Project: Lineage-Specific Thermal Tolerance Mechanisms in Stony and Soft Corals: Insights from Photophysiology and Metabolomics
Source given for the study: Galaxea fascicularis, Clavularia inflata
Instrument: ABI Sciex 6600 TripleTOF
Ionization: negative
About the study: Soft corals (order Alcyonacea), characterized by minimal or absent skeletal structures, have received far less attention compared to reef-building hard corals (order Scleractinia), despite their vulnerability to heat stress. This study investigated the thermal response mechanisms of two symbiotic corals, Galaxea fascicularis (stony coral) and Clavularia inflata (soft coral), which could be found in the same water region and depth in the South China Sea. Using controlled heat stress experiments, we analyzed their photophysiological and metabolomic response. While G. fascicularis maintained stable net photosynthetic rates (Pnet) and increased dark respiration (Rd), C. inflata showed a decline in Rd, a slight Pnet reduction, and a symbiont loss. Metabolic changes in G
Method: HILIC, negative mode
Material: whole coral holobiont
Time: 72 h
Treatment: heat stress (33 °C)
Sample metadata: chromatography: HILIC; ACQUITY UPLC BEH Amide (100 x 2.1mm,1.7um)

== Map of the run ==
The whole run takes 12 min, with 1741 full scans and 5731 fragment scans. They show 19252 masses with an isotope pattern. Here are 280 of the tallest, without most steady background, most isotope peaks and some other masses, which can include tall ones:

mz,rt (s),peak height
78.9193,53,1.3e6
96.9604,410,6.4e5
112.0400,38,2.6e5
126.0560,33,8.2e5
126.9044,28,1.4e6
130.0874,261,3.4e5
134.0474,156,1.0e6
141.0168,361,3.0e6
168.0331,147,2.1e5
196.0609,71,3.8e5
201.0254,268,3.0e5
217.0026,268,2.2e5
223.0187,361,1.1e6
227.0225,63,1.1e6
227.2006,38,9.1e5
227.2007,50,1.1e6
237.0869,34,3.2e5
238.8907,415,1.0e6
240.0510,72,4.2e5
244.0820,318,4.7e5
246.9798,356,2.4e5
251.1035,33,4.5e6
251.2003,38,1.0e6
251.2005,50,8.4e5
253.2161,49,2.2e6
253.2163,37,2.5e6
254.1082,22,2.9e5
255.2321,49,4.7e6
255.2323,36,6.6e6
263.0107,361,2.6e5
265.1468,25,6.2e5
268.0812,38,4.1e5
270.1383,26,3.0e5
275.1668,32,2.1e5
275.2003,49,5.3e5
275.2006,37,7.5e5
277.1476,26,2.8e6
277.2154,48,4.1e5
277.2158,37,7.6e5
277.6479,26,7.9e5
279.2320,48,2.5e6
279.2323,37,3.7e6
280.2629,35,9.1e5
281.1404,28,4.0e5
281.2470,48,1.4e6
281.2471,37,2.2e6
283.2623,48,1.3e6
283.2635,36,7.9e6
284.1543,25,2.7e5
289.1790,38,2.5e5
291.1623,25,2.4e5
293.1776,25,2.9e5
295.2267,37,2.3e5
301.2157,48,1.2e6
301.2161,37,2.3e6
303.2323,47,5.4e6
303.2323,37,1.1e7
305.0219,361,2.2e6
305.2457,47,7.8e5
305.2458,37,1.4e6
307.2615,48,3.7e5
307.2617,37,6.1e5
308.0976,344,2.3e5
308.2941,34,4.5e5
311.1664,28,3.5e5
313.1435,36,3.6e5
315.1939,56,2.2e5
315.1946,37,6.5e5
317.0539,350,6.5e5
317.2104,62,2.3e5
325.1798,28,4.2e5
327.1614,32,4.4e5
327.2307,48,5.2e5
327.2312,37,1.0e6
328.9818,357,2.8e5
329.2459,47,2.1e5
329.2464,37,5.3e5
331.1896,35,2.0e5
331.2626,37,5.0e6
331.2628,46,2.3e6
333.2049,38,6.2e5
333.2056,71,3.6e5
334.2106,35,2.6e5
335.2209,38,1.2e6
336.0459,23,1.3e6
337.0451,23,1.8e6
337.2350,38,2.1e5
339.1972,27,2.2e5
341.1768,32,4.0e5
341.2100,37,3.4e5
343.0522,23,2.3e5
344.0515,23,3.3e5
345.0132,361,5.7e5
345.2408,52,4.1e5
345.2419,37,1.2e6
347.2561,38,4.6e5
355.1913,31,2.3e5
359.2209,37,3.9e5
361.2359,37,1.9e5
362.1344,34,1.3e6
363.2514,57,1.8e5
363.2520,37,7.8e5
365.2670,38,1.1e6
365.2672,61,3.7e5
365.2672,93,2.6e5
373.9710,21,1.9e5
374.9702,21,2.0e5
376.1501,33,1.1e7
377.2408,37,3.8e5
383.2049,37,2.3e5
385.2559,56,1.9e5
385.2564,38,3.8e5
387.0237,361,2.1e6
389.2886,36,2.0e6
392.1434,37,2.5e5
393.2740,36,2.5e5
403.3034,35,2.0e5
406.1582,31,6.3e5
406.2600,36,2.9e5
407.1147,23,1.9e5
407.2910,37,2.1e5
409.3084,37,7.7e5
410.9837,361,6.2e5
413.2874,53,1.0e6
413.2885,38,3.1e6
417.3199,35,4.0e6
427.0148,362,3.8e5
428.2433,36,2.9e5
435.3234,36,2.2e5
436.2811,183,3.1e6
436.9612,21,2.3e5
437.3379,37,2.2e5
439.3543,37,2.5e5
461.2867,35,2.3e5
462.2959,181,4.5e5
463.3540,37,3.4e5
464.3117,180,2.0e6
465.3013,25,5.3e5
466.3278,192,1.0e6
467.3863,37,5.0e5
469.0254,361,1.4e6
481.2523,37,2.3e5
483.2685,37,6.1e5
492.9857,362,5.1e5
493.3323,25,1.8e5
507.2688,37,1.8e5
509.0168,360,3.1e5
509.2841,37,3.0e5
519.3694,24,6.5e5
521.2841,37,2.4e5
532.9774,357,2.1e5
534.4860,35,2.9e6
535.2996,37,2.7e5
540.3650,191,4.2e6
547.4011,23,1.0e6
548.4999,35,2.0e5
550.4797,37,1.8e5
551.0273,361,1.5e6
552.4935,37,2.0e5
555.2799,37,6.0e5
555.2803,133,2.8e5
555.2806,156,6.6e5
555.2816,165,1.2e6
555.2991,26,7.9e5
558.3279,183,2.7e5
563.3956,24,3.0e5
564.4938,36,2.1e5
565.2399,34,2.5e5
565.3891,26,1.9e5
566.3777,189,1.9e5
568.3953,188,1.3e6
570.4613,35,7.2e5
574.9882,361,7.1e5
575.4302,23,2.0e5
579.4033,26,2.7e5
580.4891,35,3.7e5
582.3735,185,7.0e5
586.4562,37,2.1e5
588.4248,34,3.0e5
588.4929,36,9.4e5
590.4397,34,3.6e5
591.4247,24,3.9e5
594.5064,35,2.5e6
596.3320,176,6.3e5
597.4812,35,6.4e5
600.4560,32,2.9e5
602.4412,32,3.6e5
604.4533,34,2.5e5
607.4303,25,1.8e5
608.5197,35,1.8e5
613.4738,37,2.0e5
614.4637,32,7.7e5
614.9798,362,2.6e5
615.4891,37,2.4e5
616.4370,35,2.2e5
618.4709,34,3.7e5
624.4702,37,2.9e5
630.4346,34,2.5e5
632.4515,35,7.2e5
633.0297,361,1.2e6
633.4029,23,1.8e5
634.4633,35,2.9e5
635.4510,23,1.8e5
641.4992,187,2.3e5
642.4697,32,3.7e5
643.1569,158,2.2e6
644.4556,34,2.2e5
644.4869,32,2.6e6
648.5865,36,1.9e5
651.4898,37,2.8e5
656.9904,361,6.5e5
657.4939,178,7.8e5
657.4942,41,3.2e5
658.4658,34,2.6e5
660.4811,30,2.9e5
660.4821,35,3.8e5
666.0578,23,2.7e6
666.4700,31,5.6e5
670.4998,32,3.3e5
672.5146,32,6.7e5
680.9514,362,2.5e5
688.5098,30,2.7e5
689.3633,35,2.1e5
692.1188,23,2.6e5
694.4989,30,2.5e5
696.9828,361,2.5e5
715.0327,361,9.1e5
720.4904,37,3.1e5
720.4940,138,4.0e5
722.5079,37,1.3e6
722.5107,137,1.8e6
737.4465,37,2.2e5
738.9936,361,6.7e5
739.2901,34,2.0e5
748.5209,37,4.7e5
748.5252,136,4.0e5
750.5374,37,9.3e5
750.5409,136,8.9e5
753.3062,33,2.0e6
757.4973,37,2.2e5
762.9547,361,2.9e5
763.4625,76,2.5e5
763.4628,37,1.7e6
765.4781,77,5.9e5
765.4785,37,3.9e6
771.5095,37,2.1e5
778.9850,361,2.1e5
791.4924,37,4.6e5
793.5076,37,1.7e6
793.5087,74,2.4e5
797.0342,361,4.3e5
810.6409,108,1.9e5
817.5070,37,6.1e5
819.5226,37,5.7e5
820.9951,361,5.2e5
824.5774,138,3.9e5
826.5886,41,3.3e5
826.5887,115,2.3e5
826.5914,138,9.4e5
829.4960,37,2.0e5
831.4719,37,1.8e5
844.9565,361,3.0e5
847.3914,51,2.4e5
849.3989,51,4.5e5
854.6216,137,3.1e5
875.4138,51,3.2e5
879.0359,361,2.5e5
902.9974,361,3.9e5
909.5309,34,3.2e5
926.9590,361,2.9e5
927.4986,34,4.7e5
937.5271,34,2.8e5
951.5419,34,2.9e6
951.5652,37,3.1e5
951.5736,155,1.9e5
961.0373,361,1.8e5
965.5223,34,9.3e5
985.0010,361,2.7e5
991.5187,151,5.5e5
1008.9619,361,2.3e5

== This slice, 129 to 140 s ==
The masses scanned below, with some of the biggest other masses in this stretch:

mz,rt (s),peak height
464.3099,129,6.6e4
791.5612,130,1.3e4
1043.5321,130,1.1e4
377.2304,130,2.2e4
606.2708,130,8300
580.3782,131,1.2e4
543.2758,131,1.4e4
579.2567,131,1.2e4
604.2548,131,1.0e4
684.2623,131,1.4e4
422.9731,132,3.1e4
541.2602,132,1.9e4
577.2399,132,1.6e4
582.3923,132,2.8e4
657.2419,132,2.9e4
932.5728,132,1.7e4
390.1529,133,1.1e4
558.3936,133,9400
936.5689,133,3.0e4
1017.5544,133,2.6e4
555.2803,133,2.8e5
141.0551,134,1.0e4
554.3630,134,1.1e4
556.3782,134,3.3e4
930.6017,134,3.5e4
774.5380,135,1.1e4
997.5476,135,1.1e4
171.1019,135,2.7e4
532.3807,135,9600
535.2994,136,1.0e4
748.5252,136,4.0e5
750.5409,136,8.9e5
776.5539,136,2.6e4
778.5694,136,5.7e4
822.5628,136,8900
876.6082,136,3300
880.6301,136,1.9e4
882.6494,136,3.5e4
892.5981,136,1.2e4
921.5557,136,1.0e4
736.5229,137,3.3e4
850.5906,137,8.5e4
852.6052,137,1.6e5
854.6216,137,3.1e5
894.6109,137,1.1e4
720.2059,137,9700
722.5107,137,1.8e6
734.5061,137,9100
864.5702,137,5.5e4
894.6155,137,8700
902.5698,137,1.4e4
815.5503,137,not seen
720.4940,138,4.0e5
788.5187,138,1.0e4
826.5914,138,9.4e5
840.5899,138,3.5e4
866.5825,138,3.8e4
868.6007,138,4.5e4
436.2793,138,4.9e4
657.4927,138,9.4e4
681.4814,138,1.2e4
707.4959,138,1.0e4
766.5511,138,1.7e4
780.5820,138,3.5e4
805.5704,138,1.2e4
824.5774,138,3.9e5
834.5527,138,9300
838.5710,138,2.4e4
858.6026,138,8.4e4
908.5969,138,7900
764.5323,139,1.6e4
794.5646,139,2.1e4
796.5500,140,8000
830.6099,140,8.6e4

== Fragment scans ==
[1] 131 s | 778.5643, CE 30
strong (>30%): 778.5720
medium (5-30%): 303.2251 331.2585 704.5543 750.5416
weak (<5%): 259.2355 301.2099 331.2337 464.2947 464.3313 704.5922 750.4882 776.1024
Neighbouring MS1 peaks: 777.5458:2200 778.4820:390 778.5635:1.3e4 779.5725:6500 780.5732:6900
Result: Likely formula C45H82NO7P ([M-H]-, ion C45H81NO7P-). Class: Glycerophospholipids. This scan alone may not settle the call.
Peak assignments: 778.5720 = precursor; 750.5416 = C43H77NO7P- (C2H4 lost); 464.2947 = C26H43NO4P-

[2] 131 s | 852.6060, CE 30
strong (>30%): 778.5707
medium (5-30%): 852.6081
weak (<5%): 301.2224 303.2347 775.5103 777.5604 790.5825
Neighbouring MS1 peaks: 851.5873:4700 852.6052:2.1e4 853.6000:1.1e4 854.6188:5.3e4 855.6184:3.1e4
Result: Probably PC O-38:5, C46H84NO7P, as [M+CH3COO]-.
Peak assignments: 852.6081 = precursor; 778.5707 = C45H81NO7P- (C3H6O2 lost)

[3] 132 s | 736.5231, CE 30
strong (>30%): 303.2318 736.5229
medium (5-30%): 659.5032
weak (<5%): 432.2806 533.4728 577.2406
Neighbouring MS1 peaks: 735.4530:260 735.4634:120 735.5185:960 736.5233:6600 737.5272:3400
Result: Likely formula C42H76NO7P ([M-H]-, ion C42H75NO7P-). Class: Glycerophospholipids.
Peak assignments: 736.5229 = precursor; 659.5032 = C37H72O7P- (C5H3N lost); 303.2318 = C20H31O2-

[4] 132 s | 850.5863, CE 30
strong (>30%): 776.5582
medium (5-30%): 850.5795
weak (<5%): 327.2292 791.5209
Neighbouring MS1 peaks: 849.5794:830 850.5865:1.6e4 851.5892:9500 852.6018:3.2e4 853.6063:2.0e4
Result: [M+CH3COO]- of PC O-38:6, C46H82NO7P.
Peak assignments: 776.5582 = C45H79NO7P- (C3H6O2 lost)

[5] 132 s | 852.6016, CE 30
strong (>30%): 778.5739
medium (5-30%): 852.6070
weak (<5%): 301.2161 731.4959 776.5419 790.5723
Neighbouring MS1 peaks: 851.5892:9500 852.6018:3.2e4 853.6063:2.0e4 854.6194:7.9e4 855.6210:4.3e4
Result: Probably PC O-38:6, C46H82NO7P, as [M+CH3COO]-. The selected precursor is its M+2 isotope peak.

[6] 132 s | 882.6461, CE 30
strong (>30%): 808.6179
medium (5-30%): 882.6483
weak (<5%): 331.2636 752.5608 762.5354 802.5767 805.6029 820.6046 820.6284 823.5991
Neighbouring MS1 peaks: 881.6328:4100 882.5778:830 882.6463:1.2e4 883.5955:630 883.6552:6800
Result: Likely formula C48H90NO7P ([M+CH3COO]-, ion C50H93NO9P-). Class: Glycerophospholipids.
Peak assignments: 882.6483 = precursor; 808.6179 = C47H87NO7P- (C3H6O2 lost)

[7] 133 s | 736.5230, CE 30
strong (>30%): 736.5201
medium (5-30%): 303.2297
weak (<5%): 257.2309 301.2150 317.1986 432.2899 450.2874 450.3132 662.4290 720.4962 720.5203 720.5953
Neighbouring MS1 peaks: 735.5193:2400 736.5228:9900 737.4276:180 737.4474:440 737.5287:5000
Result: Composition C42H75NO7P-; not identified further. Class: Glycerophospholipids.
Peak assignments: 736.5201 = precursor; 720.4962 = C41H71NO7P- (CH4 lost); 450.3132 = C26H45NO3P-; 432.2899 = C22H43NO5P-; 303.2297 = C20H31O2-; 301.2150 = C20H29O2-

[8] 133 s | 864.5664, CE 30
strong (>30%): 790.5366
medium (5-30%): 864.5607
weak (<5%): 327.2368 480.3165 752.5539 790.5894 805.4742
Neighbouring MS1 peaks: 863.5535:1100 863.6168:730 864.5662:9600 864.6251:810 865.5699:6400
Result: Probably PC 38:6, C46H80NO8P, as [M+CH3COO]-. This scan alone may not settle the call.
Peak assignments: 790.5366 = C45H77NO8P- (C3H6O2 lost)

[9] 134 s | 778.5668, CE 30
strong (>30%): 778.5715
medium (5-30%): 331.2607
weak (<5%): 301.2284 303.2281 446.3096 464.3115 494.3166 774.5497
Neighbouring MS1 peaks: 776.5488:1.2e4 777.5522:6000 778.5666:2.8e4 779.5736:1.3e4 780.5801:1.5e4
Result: Elutes with scan 2, which has this ion among its fragments, so it may be a piece formed before the scan. Going by this scan only: [M-H]- of PE O-40:5, C45H82NO7P.
Peak assignments: 778.5715 = precursor; 464.3115 = C23H47NO6P-; 331.2607 = C22H35O2-

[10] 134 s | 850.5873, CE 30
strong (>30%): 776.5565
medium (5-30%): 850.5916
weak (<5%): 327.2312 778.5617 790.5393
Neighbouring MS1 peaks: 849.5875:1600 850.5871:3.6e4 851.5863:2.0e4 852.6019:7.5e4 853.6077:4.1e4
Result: Probably PC O-38:6, C46H82NO7P, as [M+CH3COO]-.
Peak assignments: 850.5916 = precursor; 776.5565 = C45H79NO7P- (C3H6O2 lost)

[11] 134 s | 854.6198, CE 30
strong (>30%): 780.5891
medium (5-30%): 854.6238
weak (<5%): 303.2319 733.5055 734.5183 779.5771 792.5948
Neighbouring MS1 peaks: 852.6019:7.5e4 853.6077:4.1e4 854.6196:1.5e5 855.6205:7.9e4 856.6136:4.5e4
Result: Likely formula C46H86NO7P ([M+CH3COO]-, ion C48H89NO9P-). Class: Glycerophospholipids.
Peak assignments: 854.6238 = precursor; 780.5891 = C45H83NO7P- (C3H6O2 lost)

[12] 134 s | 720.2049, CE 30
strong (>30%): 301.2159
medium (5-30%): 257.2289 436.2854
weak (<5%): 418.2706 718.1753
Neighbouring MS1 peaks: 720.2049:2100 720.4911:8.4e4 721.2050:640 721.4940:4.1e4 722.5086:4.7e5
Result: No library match. Ranked ion formulas (unconfirmed): C33H38NO17- 0.14. The spectrum may be mixed.

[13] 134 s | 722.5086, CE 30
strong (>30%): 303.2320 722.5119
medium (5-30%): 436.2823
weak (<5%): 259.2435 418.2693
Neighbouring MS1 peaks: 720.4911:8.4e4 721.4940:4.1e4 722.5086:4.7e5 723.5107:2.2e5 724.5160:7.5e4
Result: Likely formula C41H74NO7P ([M-H]-, ion C41H73NO7P-). Class: Glycerophospholipids.
Peak assignments: 722.5119 = precursor; 436.2823 = C21H43NO6P-; 303.2320 = C20H31O2-

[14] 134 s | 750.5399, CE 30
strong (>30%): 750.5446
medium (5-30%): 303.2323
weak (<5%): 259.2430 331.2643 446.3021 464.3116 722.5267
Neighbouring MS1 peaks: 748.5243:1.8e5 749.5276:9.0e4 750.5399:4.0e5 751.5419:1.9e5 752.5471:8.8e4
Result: Likely formula C43H78NO7P ([M-H]-, ion C43H77NO7P-). Class: Glycerophospholipids.
Peak assignments: 750.5446 = precursor; 464.3116 = C23H47NO6P-; 331.2643 = C22H35O2-; 303.2323 = C20H31O2-

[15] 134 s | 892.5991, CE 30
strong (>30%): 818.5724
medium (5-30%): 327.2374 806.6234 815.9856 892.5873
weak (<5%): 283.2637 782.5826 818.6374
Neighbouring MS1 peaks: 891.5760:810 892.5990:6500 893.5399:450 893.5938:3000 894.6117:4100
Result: Probably PC 40:6, C48H84NO8P, as [M+CH3COO]-. This scan alone may not settle the call.

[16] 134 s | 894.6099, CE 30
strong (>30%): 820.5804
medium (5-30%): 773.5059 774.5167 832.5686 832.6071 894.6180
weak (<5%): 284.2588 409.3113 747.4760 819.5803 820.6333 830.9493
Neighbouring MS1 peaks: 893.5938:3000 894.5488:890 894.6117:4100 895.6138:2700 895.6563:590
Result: Probably PC 40:6, C48H84NO8P, as [M+CH3COO]-. The selected precursor is its M+2 isotope peak.

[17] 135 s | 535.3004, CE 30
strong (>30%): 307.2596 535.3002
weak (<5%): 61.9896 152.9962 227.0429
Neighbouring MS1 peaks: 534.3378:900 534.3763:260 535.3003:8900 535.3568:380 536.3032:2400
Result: Ion formula probably C26H48O9P-. This scan alone may not settle the call.

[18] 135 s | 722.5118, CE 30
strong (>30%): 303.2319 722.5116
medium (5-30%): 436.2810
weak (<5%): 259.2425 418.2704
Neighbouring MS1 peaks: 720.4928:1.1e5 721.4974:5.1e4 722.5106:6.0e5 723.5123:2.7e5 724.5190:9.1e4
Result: Likely formula C41H74NO7P ([M-H]-, ion C41H73NO7P-). Class: Glycerophospholipids.
Peak assignments: 722.5116 = precursor; 436.2810 = C21H43NO6P-; 303.2319 = C20H31O2-

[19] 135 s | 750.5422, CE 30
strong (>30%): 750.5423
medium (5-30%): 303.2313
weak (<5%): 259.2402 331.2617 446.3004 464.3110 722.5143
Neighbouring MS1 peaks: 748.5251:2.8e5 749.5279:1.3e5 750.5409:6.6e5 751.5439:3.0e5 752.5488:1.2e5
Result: Likely formula C43H78NO7P ([M-H]-, ion C43H77NO7P-). Class: Glycerophospholipids.
Peak assignments: 750.5423 = precursor; 722.5143 = C41H73NO7P- (C2H4 lost); 464.3110 = C23H47NO6P-; 331.2617 = C22H35O2-; 303.2313 = C20H31O2-

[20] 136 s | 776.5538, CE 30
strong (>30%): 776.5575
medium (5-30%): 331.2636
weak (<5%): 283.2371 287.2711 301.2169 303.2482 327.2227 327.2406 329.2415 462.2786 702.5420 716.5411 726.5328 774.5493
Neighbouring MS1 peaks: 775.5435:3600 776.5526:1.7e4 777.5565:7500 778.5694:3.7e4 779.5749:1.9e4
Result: Elutes with scan 4, whose fragments include this mass, so it may be a piece broken off in the ion source. From this scan alone: Ion formula probably C45H79NO7P-.
Peak assignments: 776.5575 = precursor; 716.5411 = C43H75NO5P- (C2H4O2 lost); 462.2786 = C26H41NO4P-; 331.2636 = C22H35O2-; 301.2169 = C20H29O2-; 287.2711 = C21H35-

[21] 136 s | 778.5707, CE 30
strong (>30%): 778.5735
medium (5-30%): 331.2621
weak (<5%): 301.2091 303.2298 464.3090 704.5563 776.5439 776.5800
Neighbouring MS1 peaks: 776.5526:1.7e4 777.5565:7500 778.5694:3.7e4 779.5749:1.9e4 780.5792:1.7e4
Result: Appears at about the same time as scan 2, whose fragments include this mass, so it may be a piece formed before the scan. Without that clue: [M-H]- of PE O-40:5, C45H82NO7P.
Peak assignments: 778.5735 = precursor; 331.2621 = C22H35O2-; 303.2298 = C20H31O2-

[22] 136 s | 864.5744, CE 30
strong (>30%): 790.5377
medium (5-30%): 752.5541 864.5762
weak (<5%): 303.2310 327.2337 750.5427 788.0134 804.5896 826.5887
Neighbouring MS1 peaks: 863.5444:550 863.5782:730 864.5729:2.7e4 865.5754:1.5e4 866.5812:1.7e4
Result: Probably PC 38:6, C46H80NO8P, as [M+CH3COO]-.
Peak assignments: 864.5762 = precursor; 790.5377 = C45H77NO8P- (C3H6O2 lost); 752.5541 = C43H79NO7P-

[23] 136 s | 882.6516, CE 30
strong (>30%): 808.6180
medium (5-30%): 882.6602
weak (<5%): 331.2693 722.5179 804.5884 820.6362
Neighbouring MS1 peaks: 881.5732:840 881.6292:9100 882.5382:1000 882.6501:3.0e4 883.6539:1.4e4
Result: Ion formula probably C50H93NO9P-.
Peak assignments: 882.6602 = precursor; 808.6180 = C47H87NO7P- (C3H6O2 lost)

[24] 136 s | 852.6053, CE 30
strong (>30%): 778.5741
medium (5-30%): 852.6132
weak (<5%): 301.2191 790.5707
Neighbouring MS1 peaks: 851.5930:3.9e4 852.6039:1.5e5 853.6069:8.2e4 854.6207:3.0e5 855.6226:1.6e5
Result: Probably PC O-38:5, C46H84NO7P, as [M+CH3COO]-.
Peak assignments: 852.6132 = precursor; 778.5741 = C45H81NO7P- (C3H6O2 lost)

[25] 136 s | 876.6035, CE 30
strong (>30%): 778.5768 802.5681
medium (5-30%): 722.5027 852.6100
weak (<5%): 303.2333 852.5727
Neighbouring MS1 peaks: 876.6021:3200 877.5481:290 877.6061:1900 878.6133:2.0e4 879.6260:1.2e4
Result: Comes out with scan 11, and together they fit one molecule, C46H86NO7P, as [M+CH3COO]- there and [M-H+CH3COONa]- here. The ion is then C48H88NNaO9P-.

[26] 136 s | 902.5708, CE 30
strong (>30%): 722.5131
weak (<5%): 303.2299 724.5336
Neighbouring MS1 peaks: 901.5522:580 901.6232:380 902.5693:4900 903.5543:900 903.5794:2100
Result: Ion formula probably C47H85NO13P-. This scan alone may not settle the call.
Peak assignments: 722.5131 = C41H73NO7P-

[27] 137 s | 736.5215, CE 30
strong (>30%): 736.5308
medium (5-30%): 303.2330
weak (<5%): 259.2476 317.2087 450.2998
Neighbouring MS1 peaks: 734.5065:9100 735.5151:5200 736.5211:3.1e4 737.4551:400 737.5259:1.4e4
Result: Ion formula probably C42H75NO7P-.
Peak assignments: 736.5308 = precursor; 450.2998 = C22H45NO6P-; 303.2330 = C20H31O2-

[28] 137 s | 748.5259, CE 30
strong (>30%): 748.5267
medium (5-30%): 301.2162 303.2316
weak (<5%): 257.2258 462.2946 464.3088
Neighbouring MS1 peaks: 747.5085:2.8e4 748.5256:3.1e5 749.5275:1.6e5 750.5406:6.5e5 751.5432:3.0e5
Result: Likely formula C43H76NO7P ([M-H]-, ion C43H75NO7P-). Class: Glycerophospholipids.
Peak assignments: 748.5267 = precursor; 462.2946 = C23H45NO6P-; 303.2316 = C20H31O2-; 301.2162 = C20H29O2-; 257.2258 = C19H29-

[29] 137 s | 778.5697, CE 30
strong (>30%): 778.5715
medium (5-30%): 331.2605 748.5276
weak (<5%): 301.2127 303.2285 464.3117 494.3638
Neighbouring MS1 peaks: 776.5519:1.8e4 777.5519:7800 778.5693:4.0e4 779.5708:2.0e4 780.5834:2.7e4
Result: Comes out with scan 2, which has this ion among its fragments, so it may be a piece formed before the scan. From this scan alone: Likely formula C45H82NO7P ([M-H]-, ion C45H81NO7P-). Class: Glycerophospholipids.
Peak assignments: 778.5715 = precursor; 748.5276 = C43H75NO7P- (C2H6 lost); 494.3638 = C25H53NO6P-; 464.3117 = C23H47NO6P-; 331.2605 = C22H35O2-

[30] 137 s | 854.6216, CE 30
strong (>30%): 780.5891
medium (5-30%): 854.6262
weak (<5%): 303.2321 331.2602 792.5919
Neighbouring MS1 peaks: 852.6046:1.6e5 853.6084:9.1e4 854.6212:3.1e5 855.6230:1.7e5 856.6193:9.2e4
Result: Likely formula C46H86NO7P ([M+CH3COO]-, ion C48H89NO9P-). Class: Glycerophospholipids.
Peak assignments: 854.6262 = precursor; 780.5891 = C45H83NO7P- (C3H6O2 lost)

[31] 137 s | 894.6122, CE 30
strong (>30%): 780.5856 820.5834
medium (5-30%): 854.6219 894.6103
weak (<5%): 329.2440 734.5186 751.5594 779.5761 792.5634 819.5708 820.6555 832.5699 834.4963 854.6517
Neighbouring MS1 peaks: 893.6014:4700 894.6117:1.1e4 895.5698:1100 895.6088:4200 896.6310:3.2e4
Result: Probably PC 40:6, C48H84NO8P, as [M+CH3COO]-. The selected precursor is its M+2 isotope peak.

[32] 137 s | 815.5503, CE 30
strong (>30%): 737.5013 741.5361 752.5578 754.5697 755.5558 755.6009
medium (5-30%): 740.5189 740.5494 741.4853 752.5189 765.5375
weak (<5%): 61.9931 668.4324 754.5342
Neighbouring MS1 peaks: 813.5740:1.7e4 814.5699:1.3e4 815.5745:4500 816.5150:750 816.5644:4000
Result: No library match. Formula: undetermined. Losses from the precursor: C2H5NO2 to 740.5189, C6H6 to 737.5013.

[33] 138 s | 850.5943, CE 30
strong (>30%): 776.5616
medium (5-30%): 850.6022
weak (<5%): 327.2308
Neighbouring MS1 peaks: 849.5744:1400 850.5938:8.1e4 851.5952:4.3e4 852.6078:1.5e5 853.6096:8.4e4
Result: Probably PC O-38:6, C46H82NO7P, as [M+CH3COO]-.

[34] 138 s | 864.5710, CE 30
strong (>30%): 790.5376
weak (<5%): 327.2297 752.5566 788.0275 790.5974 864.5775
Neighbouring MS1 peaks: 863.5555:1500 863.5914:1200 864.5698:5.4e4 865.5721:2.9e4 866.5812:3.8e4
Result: Composition C48H83NO10P-; not identified further. Class: Glycerophospholipids. This scan alone may not settle the call.
Peak assignments: 864.5775 = precursor; 790.5376 = C45H77NO8P- (C3H6O2 lost)

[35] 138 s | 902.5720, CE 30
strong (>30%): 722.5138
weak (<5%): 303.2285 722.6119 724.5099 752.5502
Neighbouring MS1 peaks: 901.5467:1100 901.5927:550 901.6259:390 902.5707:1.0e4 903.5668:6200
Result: Ion formula probably C47H85NO13P-. This scan alone may not settle the call.
Peak assignments: 722.5138 = C41H73NO7P-

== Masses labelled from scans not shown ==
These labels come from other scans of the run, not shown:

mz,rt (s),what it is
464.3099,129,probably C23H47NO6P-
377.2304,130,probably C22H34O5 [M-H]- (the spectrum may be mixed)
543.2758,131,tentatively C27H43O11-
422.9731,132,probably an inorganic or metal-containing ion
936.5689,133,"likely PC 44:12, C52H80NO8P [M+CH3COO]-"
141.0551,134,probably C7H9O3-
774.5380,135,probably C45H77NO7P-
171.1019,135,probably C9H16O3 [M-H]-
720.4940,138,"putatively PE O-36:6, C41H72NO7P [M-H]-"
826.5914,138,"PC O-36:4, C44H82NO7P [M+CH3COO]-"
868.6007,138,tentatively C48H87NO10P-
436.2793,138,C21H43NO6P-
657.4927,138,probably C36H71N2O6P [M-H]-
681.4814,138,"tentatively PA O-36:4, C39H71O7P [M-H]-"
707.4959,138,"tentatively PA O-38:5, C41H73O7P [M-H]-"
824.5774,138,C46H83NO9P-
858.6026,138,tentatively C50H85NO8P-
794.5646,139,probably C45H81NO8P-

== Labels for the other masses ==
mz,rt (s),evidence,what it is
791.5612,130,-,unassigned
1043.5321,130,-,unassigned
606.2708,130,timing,probably [M+NO3]- of the molecule that gives 543.2758 (tentatively C27H44O11)
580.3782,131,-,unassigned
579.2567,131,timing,probably [M+Cl]- of the molecule that gives 543.2758 (tentatively C27H44O11)
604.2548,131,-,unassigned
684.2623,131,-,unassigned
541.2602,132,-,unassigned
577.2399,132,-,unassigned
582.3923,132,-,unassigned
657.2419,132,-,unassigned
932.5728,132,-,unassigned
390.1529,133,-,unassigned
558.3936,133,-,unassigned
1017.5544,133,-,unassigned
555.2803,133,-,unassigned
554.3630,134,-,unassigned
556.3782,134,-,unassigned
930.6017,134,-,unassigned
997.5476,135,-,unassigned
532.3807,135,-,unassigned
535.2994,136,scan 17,tentatively C26H48O9P-
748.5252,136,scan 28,probably C43H76NO7P [M-H]-
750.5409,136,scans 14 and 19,probably C43H78NO7P [M-H]-
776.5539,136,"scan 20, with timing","C45H79NO7P-, probably an in-source fragment of the molecule that gives 850.5906 (PC O-38:6)"
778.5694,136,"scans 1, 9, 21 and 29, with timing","PE O-40:5, C45H82NO7P [M-H]-, though it may just be an in-source fragment of the molecule that gives 852.6052 (likely PC O-38:5)"
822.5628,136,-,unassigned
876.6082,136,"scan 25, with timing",probably [M-H+CH3COONa]- of the molecule that gives 854.6216 (C46H86NO7P)
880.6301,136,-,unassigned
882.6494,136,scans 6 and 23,probably C48H90NO7P [M+CH3COO]-
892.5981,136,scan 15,"likely PC 40:6, C48H84NO8P [M+CH3COO]-"
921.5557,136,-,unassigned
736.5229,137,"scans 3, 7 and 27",probably C42H76NO7P [M-H]-
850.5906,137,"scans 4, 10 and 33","PC O-38:6, C46H82NO7P [M+CH3COO]-"
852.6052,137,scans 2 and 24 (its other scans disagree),"likely PC O-38:5, C46H84NO7P [M+CH3COO]-"
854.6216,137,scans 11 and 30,probably C46H86NO7P [M+CH3COO]-
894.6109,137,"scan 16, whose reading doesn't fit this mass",unassigned
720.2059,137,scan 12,unassigned
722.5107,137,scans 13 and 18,probably C41H74NO7P [M-H]-
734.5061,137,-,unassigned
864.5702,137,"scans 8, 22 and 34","likely PC 38:6, C46H80NO8P [M+CH3COO]-"
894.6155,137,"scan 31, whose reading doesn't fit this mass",unassigned
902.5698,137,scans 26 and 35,tentatively C47H85NO13P-
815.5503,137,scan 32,unassigned
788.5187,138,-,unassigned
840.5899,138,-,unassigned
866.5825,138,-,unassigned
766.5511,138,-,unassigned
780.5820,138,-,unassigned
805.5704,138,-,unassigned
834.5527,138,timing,probably [M-H+HCOONa]- of the molecule that gives 826.5914 (PC O-36:4)
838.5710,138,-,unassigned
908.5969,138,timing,probably [M+CF3COO]- of the molecule that gives 854.6216 (C46H86NO7P)
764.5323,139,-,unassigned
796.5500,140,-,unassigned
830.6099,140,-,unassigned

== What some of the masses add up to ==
- At 131 s, 3 masses probably come from one molecule, C27H44O11: 543.2758 [M-H]-, 579.2567 [M+Cl]- and 606.2708 [M+NO3]-.
- At 137 s, 2 masses probably come from one molecule, PC O-38:6 (C46H82NO7P): 850.5906 [M+CH3COO]- and 776.5539 fragment.
- At 137 s, 3 masses probably come from one molecule, C46H86NO7P: 854.6216 [M+CH3COO]-, 876.6082 [M-H+CH3COONa]- and 908.5969 [M+CF3COO]-.
- At 138 s, 2 masses probably come from one molecule, PC O-36:4 (C44H82NO7P): 826.5914 [M+CH3COO]- and 834.5527 [M-H+HCOONa]-.